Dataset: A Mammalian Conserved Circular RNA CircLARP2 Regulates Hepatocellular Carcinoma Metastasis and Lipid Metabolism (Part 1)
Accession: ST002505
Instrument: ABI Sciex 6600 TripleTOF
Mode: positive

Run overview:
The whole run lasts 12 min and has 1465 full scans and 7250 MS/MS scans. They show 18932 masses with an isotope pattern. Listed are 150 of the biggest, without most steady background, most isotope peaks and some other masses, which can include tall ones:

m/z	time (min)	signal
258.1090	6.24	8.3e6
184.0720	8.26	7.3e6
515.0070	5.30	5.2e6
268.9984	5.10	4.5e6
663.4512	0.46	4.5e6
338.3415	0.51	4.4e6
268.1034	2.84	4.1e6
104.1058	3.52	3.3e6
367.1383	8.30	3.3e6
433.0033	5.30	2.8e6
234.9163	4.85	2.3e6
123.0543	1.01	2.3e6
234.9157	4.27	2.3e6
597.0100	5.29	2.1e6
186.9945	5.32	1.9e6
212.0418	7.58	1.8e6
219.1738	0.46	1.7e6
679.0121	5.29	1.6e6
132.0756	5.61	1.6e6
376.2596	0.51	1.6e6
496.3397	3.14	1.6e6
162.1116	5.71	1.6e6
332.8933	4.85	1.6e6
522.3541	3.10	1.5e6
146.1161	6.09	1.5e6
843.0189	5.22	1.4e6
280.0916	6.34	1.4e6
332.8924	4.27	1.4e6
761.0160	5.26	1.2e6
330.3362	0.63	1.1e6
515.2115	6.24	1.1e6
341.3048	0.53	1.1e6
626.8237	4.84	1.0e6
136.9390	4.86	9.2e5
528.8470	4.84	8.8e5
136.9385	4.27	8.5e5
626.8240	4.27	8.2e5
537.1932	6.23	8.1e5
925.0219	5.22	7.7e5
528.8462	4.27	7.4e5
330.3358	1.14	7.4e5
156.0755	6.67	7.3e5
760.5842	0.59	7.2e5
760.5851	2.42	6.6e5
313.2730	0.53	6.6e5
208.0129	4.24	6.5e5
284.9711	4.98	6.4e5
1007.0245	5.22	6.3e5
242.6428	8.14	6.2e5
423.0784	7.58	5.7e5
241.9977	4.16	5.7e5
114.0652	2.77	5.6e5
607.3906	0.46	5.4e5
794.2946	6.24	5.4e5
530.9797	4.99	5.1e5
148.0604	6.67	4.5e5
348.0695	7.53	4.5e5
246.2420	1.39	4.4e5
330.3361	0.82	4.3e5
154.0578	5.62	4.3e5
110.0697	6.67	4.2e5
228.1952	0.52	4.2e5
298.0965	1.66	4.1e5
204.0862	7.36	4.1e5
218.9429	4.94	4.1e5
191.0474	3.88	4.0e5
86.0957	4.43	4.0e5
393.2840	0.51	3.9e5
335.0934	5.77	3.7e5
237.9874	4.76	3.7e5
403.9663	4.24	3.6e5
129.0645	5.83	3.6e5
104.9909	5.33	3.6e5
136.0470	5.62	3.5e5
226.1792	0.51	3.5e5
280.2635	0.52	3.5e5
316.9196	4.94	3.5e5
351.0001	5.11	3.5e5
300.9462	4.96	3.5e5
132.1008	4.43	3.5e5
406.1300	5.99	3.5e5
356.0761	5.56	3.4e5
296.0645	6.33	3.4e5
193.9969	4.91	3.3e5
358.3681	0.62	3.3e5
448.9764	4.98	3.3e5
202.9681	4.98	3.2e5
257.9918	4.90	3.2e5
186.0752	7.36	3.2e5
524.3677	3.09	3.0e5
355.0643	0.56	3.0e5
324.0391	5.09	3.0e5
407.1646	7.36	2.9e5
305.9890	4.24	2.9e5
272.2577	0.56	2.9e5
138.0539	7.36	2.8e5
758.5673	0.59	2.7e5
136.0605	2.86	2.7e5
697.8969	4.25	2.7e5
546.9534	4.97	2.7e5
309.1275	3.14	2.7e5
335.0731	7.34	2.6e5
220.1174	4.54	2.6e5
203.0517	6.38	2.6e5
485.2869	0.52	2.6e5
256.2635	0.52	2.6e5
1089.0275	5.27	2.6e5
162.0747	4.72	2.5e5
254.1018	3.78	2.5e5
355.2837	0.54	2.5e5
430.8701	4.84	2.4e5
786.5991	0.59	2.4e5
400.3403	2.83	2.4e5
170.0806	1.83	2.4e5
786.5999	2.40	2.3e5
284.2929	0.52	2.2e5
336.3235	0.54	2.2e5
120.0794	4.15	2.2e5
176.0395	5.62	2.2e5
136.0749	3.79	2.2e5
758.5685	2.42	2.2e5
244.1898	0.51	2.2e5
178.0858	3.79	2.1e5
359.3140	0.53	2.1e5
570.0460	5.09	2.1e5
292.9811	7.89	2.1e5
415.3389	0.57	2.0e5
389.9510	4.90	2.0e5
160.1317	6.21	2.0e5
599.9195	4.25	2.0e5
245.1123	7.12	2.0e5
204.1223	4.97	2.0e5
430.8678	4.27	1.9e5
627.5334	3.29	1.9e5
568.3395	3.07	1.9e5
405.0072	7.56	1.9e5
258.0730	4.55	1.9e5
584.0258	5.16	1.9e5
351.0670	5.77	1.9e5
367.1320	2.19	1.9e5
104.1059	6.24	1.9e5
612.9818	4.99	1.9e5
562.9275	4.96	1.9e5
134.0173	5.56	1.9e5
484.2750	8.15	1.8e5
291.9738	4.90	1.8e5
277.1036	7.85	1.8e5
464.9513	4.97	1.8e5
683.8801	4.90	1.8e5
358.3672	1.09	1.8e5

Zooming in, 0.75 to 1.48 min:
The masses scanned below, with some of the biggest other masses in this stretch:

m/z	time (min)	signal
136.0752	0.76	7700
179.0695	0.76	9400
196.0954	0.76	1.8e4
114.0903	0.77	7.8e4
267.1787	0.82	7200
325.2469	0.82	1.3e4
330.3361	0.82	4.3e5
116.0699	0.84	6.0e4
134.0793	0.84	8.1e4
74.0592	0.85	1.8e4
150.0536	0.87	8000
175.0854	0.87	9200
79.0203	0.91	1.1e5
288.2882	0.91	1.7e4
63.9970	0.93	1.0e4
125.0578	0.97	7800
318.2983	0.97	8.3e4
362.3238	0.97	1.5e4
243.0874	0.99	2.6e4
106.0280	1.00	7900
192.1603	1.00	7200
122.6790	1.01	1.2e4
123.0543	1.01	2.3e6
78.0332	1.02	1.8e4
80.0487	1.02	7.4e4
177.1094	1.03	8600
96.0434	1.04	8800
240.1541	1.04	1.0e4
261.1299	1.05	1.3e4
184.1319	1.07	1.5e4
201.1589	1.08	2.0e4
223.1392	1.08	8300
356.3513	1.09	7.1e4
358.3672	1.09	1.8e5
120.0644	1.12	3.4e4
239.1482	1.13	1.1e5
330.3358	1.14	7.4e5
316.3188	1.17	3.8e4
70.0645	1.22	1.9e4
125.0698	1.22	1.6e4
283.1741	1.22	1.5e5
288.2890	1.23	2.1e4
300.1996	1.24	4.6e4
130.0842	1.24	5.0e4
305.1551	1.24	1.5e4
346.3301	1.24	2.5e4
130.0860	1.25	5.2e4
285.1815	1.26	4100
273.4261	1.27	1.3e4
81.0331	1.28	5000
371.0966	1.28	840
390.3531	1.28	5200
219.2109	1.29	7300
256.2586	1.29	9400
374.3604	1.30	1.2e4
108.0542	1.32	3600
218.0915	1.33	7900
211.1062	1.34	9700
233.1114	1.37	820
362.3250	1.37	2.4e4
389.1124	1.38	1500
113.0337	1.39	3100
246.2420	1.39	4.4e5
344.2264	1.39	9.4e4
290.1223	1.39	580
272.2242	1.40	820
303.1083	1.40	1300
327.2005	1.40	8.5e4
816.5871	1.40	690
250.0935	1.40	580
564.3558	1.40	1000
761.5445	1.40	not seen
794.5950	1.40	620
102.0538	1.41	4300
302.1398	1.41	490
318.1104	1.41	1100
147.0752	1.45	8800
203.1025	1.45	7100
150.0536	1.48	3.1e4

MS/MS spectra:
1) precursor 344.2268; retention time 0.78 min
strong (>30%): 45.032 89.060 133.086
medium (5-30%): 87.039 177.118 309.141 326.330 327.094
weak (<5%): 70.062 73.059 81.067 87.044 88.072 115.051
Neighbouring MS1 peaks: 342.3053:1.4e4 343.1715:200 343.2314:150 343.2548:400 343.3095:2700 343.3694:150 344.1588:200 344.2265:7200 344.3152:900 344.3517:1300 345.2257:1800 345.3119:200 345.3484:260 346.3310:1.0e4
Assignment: heptaethylene glycol, OCCOCCOCCOCCOCCOCCOCCO; C14H30O8, [M+NH4]+. No standard was run. A better scan would help confirm this.
Peak formulas, by exact mass: 133.086: C6H13O3+ (*CCOCCOCCO); 89.060: C4H9O2+ (*CCOCCO); 45.032: C2H5O+
Structure candidates for C14H30O8 [M+NH4]+, most likely first: heptaethylene glycol, OCCOCCOCCOCCOCCOCCOCCO 0.91; something else 0.09

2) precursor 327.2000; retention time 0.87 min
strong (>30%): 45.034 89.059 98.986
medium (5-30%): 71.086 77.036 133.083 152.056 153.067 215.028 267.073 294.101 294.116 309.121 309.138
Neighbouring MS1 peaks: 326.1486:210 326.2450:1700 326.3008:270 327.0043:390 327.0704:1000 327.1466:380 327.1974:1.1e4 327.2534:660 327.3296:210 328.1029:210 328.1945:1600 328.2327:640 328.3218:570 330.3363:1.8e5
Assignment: Tentatively heptaethylene glycol, OCCOCCOCCOCCOCCOCCOCCO (C14H30O8, [M+H]+). This ion alone may not settle the call.
Peak formulas, by exact mass: 89.059: C4H9O2+; 71.086: C5H11+; 45.034: C2H5O+

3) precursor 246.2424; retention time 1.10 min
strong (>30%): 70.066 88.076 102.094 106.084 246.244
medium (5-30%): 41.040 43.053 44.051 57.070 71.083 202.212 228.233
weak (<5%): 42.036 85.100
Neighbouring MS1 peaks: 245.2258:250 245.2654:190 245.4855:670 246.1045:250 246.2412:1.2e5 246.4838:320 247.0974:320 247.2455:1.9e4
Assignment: Composition C14H32NO2+; not identified further.
Peak formulas, by exact mass: 246.244: precursor; 228.233: C14H30NO+ (loss of H2O); 85.100: C6H13+; 57.070: C4H9+; 43.053: C3H7+; 41.040: C3H5+

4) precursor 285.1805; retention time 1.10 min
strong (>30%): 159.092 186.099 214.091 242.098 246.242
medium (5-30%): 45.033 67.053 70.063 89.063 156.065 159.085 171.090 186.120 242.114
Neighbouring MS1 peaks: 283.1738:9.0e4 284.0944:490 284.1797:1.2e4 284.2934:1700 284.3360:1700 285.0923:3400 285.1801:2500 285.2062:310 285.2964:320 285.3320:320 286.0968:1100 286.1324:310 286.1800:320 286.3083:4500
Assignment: Small ions: 45.033 C2H5O+. The spectrum may be mixed.

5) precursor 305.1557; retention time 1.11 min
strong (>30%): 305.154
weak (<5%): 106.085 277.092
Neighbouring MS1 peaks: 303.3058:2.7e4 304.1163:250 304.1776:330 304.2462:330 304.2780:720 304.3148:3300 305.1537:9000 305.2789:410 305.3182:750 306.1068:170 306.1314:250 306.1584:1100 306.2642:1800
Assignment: Tentative composition C12H26NaO7+. This ion alone may not settle the call.

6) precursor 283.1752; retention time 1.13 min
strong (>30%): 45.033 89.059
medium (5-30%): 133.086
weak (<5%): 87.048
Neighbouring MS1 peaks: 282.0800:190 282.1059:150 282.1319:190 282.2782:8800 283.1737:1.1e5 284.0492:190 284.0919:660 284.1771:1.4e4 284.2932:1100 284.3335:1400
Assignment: Elutes with scan 5, and together they fit one molecule, C12H26O7, as [M+Na]+ there and [M+H]+ here. Hexaethylene glycol, OCCOCCOCCOCCOCCOCCO; C12H26O7, [M+H]+. No standard was run.
Peak formulas, by exact mass: 133.086: C6H13O3+ (*CCOCCOCCO); 89.059: C4H9O2+ (*CCOCCO); 45.033: C2H5O+
Structure candidates for C12H26O7 [M+H]+, most likely first: Hexaethylene glycol, OCCOCCOCCOCCOCCOCCO 0.96; something else 0.04

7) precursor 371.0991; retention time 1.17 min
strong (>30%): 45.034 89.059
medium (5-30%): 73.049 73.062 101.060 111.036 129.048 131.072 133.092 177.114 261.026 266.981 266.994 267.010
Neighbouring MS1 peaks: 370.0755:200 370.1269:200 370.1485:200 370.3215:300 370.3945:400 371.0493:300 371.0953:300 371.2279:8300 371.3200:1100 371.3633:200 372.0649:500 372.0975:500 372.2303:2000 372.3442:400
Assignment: Small ions: 89.059 C4H9O2+, 45.034 C2H5O+. Often a marker: 89.059 (polyethylene glycol unit); isomers are possible.

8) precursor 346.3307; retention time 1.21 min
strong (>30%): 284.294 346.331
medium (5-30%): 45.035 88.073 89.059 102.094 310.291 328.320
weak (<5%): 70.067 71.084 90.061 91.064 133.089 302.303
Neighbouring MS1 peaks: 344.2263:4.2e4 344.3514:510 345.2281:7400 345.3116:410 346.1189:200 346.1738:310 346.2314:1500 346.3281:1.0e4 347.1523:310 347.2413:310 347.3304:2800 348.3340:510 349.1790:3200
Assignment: Composition C20H44NO3+; not identified further. A better scan would help confirm this.
Peak formulas, by exact mass: 346.331: precursor; 328.320: C20H42NO2+ (loss of H2O); 302.303: C18H40NO2+ (loss of C2H4O); 284.294: C18H38NO+ (loss of C2H6O2); 71.084: C5H11+
Structure candidates for C20H43NO3 [M+H]+, most likely first: 2-[2-(2-hydroxyethoxy)ethyl-tetradecylamino]ethanol, CCCCCCCCCCCCCCN(CCO)CCOCCO 0.48; something else 0.52

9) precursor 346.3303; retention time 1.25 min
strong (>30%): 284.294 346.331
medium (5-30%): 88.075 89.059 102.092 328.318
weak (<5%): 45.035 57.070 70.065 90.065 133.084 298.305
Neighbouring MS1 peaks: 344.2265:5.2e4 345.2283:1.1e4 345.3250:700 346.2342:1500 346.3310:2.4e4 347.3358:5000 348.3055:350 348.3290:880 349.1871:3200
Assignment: Composition C20H44NO3+; not identified further.
Peak formulas, by exact mass: 346.331: precursor; 328.318: C20H42NO2+ (loss of H2O); 284.294: C18H38NO+ (loss of C2H6O2); 102.092: C5H12NO+; 88.075: C4H10NO+; 70.065: C4H8N+

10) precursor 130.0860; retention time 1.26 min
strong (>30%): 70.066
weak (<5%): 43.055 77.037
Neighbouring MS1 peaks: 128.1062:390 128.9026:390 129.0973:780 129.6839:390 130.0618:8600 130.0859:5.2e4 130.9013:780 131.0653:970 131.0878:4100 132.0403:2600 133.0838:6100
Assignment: Tentative composition C6H12NO2+.
Peak formulas, by exact mass: 70.066: C4H8N+ (loss of C2H4O2)
Structure candidates for C6H11NO2 [M+H]+, most likely first: O=C(O)CC1CCCN1 0.09; Methyl D-prolinate, COC(=O)C1CCCN1 0.06; something else 0.85

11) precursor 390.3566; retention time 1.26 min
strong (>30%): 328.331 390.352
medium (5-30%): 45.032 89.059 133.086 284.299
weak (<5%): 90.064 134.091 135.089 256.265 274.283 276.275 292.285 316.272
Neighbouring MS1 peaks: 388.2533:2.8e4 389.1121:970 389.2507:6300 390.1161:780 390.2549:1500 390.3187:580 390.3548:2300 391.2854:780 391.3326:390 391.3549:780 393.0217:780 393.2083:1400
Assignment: Small ions: 89.059 C4H9O2+, 45.032 C2H5O+. Often a marker: 89.059 (polyethylene glycol unit); isomers are possible. The spectrum may be mixed.

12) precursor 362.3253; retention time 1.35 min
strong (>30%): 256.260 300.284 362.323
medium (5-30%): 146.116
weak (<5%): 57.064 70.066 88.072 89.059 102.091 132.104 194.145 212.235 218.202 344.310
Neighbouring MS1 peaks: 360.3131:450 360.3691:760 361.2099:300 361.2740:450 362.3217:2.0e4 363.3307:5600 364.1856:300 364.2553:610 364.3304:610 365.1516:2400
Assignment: Composition C20H44NO4+; not identified further. A better scan would help confirm this.

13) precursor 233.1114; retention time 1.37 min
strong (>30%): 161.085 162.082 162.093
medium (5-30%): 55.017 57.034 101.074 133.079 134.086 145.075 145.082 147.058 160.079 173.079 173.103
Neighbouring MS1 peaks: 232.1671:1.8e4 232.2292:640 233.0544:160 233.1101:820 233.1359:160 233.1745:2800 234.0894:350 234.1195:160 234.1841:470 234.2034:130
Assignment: Small ions: 57.034 C3H5O+, 55.017 C3H3O+. The spectrum may be mixed.

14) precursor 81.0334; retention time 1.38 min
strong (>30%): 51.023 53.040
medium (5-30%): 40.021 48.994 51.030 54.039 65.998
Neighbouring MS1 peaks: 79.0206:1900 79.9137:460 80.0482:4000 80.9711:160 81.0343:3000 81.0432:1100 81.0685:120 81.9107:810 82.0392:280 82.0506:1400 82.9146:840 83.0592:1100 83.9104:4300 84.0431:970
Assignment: Precursor loses CH2O to 51.023. Small ions: 51.023 C4H3+.

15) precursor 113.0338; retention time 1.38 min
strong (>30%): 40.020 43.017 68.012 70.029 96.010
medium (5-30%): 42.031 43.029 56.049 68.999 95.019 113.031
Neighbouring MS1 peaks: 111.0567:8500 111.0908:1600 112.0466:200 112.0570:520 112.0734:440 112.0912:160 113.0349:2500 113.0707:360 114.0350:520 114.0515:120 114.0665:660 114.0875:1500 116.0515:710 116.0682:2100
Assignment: Neutral formula C4H4N2O2 ([M+H]+); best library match Uracil, SMILES Oc1ccnc(O)n1. Regioisomers cannot be ruled out by MS2.
Peak formulas, by exact mass: 70.029: C3H4NO+ (loss of HNCO); 68.012: C3H2NO+ (loss of CH3NO); 43.017: C2H3O+ (loss of C2H2N2O)

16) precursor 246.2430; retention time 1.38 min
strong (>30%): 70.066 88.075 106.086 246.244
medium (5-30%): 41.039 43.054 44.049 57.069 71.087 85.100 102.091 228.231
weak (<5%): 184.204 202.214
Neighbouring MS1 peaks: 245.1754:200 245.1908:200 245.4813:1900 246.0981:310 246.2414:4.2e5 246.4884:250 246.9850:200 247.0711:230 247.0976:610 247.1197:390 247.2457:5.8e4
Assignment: Composition C14H32NO2+; not identified further.
Peak formulas, by exact mass: 246.244: precursor; 228.231: C14H30NO+ (loss of H2O); 184.204: C12H26N+ (loss of C2H6O2); 85.100: C6H13+; 71.087: C5H11+; 57.069: C4H9+; 43.054: C3H7+; 41.039: C3H5+

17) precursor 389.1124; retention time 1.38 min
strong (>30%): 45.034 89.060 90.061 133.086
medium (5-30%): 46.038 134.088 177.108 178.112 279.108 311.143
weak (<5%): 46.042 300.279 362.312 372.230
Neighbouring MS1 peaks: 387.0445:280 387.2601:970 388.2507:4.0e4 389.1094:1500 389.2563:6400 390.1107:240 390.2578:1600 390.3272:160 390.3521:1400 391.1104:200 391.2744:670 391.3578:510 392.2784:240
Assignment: Likely formula C17H22N2O5S ([M+Na]+, ion C17H22N2NaO5S+). This ion alone may not settle the call. The spectrum may be mixed.
Peak formulas, by exact mass: 279.108: C15H16N2NaO2+; 45.034: C2H5O+

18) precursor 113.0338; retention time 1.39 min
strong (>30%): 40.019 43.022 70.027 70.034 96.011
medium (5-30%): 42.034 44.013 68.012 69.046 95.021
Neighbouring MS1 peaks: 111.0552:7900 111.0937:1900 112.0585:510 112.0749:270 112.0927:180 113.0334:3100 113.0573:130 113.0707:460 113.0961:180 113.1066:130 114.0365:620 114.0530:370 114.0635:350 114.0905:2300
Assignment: Precursor loses CH3NO to 68.012. Small ions: 68.012 C3H2NO+, 42.034 C2H4N+, 40.019 C2H2N+.

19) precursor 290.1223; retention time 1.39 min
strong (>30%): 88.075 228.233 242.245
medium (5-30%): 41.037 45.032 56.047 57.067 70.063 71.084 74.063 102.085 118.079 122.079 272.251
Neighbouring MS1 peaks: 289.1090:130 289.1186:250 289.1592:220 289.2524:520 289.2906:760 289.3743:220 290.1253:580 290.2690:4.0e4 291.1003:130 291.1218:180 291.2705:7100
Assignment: Small ions: 88.075 C4H10NO+, 71.084 C5H11+, 45.032 C2H5O+, 41.037 C3H5+.

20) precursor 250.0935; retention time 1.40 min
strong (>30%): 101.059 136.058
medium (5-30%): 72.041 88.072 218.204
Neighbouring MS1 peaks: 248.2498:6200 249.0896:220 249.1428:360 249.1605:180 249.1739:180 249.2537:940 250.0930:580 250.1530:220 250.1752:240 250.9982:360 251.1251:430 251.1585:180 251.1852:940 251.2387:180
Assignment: Likely formula C10H11N5O3 ([M+H]+, ion C10H12N5O3+). A better scan would help confirm this. The spectrum may be mixed.
Peak formulas, by exact mass: 101.059: C5H9O2+
Structure candidates for C10H11N5O3 [M+H]+, most likely first: Nc1ncnc2c1ncn2C1OC(CO)C=C1O 0.09; Nc1ncnc2c1ncn2C1C=C(O)C(CO)O1 (in silico) 0.05; Nc1ncnc2c1ncn2C1OC(CO)C2OC21 0.03; something else 0.83

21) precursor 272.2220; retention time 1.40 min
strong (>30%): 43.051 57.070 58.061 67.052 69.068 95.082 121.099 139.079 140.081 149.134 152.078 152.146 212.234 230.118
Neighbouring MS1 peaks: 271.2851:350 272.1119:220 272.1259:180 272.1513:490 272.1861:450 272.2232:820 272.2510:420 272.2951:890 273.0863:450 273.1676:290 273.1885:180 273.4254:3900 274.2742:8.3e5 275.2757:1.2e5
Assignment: Tentative composition C15H30NO3+. Much of the strong signal is not assigned to this ion. The spectrum may be mixed.

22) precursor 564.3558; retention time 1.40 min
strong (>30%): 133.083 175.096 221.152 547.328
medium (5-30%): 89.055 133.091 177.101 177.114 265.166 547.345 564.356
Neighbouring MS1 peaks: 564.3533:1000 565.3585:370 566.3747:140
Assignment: Composition C24H54NO13+; not identified further. A better scan would help confirm this.
Peak formulas, by exact mass: 564.356: precursor; 547.328: C24H51O13+ (loss of NH3); 265.166: C12H25O6+; 221.152: C14H21O2+; 175.096: C8H15O4+

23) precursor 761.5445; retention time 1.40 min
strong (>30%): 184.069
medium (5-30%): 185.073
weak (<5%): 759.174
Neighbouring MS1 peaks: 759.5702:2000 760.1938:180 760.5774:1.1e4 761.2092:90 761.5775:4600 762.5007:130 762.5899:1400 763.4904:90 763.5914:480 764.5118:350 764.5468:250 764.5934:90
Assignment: Likely the lipid PC 32:3;O (C40H74NO9P, [M+NH4]+).

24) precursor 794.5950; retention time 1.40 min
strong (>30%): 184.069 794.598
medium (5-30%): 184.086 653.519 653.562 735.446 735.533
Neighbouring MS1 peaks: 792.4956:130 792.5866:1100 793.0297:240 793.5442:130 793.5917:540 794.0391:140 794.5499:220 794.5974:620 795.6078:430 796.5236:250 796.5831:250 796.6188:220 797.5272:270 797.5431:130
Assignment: Tentative composition C46H83NO7P+. The selected precursor is its M+2 isotope peak.

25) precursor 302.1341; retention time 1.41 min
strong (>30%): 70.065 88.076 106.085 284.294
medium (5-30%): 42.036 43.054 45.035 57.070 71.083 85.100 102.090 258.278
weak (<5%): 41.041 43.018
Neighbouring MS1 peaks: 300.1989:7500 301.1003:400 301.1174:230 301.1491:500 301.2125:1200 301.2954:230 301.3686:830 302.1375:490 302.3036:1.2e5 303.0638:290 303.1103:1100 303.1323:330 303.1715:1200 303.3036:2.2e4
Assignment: Small ions: 106.085 C4H12NO2+, 88.076 C4H10NO+, 85.100 C6H13+, 70.065 C4H8N+, 57.070 C4H9+, 43.054 C3H7+. Often a marker: 70.065 (proline immonium); isomers are possible.

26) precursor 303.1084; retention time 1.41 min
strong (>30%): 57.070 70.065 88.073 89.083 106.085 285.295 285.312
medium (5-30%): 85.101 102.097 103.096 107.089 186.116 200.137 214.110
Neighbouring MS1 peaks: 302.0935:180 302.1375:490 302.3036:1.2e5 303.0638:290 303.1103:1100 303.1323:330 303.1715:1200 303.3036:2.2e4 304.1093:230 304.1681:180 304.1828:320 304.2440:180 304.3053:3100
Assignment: Small ions: 106.085 C4H12NO2+, 85.101 C6H13+, 70.065 C4H8N+, 57.070 C4H9+. Often a marker: 70.065 (proline immonium); isomers are possible. The spectrum may be mixed.

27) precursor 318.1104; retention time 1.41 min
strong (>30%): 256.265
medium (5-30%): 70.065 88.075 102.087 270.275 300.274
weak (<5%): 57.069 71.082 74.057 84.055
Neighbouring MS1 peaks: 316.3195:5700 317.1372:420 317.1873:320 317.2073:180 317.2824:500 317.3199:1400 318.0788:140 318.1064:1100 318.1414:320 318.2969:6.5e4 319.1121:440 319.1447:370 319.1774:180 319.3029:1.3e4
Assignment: Small ions: 88.075 C4H10NO+, 70.065 C4H8N+.

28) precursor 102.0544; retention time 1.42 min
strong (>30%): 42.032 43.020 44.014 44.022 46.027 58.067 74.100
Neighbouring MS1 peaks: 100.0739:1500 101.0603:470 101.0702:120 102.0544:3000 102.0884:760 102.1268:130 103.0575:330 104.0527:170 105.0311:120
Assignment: Tentative composition C4H8NO2+. A better scan would help confirm this. Much of the strong signal is not assigned to this ion.

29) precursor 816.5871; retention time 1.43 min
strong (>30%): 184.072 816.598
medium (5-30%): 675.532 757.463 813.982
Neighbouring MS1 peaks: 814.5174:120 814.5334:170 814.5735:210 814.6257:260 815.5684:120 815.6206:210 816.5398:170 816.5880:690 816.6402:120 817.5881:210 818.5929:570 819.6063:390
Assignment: Tentative composition C46H84NNaO7P+. This ion alone may not settle the call.

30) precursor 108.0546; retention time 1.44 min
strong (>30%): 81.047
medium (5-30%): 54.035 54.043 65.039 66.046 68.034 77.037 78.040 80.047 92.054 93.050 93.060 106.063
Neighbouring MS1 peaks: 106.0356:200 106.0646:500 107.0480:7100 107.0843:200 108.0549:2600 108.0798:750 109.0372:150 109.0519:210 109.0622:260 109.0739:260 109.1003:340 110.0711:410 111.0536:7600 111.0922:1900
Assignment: Tentative composition C5H6N3+. This ion alone may not settle the call. Much of the strong signal is not assigned to this ion.

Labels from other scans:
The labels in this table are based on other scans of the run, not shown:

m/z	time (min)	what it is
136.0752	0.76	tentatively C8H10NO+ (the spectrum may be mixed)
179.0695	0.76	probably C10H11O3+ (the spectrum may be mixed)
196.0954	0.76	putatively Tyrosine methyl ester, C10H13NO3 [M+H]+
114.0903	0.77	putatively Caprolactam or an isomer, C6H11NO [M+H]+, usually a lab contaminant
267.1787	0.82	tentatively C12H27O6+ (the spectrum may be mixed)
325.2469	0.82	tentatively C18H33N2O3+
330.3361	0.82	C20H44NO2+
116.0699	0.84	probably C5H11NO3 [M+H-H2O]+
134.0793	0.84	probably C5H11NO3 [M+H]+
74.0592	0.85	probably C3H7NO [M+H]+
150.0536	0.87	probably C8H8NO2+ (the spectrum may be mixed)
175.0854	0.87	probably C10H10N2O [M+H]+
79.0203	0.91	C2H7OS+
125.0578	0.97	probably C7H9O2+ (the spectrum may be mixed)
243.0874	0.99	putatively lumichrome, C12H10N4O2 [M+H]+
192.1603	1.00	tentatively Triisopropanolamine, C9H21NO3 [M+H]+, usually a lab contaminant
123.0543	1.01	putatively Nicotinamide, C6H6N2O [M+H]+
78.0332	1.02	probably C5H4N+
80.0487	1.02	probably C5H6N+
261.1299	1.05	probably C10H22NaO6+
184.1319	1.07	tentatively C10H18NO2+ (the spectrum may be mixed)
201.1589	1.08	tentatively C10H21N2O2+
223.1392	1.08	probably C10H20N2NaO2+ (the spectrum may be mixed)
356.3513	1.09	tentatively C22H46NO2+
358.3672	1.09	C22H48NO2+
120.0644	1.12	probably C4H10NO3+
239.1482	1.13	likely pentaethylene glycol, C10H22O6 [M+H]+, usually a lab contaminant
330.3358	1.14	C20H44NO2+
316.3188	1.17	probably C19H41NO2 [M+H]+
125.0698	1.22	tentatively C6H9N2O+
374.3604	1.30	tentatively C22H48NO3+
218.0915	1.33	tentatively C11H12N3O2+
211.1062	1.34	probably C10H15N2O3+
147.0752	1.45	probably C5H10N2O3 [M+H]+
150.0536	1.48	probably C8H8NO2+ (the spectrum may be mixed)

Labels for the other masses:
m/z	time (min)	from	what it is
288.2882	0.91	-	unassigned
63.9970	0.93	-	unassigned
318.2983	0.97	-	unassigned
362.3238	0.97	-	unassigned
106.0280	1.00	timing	probably [M+H-NH3]+ of the molecule that gives 123.0543 (putatively Nicotinamide)
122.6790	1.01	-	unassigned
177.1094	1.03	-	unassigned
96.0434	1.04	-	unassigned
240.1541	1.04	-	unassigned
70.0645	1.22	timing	probably an in-source fragment of the molecule that gives 130.0860 (tentatively C6H12NO2+)
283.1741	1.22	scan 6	Hexaethylene glycol, C12H26O7 [M+H]+, usually a lab contaminant
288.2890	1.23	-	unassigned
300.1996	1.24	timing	probably [M+NH4]+ of the molecule that gives 283.1741 (Hexaethylene glycol), usually a lab contaminant
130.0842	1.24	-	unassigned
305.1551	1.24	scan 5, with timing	probably [M+Na]+ of the molecule that gives 283.1741 (Hexaethylene glycol), usually a lab contaminant
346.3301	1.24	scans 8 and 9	probably C20H44NO3+
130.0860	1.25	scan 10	tentatively C6H12NO2+
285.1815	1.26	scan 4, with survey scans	probably an isotope peak of 283.1741
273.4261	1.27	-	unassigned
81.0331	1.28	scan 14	unassigned
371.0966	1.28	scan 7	unassigned
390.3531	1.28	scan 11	unassigned
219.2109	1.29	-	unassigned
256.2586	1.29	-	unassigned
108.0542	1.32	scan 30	tentatively C5H6N3+ (the spectrum may be mixed)
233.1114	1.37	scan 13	unassigned
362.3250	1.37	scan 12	probably C20H44NO4+
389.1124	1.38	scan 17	probably C17H22N2O5S [M+Na]+ (the spectrum may be mixed)
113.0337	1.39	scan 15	putatively Uracil, C4H4N2O2 [M+H]+
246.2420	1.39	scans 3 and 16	C14H32NO2+
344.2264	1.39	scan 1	likely heptaethylene glycol, C14H30O8 [M+NH4]+, usually a lab contaminant
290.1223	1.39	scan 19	unassigned
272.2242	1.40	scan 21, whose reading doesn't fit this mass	unassigned
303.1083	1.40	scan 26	unassigned
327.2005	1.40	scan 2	tentatively heptaethylene glycol, C14H30O8 [M+H]+, usually a lab contaminant
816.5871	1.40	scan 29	tentatively C46H84NNaO7P+
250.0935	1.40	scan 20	probably C10H11N5O3 [M+H]+ (the spectrum may be mixed)
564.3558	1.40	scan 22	probably C24H54NO13+
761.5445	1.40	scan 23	likely PC 32:3;O, C40H74NO9P [M+NH4]+ (not in the survey scan, so doubtful)
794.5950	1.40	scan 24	perhaps an isotope peak of C46H83NO7P+
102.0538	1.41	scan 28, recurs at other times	tentatively C4H8NO2+ (the spectrum may be mixed) (perhaps background, or a peak's tail)
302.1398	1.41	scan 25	unassigned
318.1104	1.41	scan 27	unassigned
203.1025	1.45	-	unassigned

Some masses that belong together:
- At 1.01 min, 2 masses probably come from one molecule, putatively Nicotinamide (C6H6N2O): 123.0543 [M+H]+ and 106.0280 [M+H-NH3]+.
- At 1.22 min, 3 masses probably come from one molecule, Hexaethylene glycol (C12H26O7), usually a lab contaminant: 283.1741 [M+H]+, 305.1551 [M+Na]+ and 300.1996 [M+NH4]+.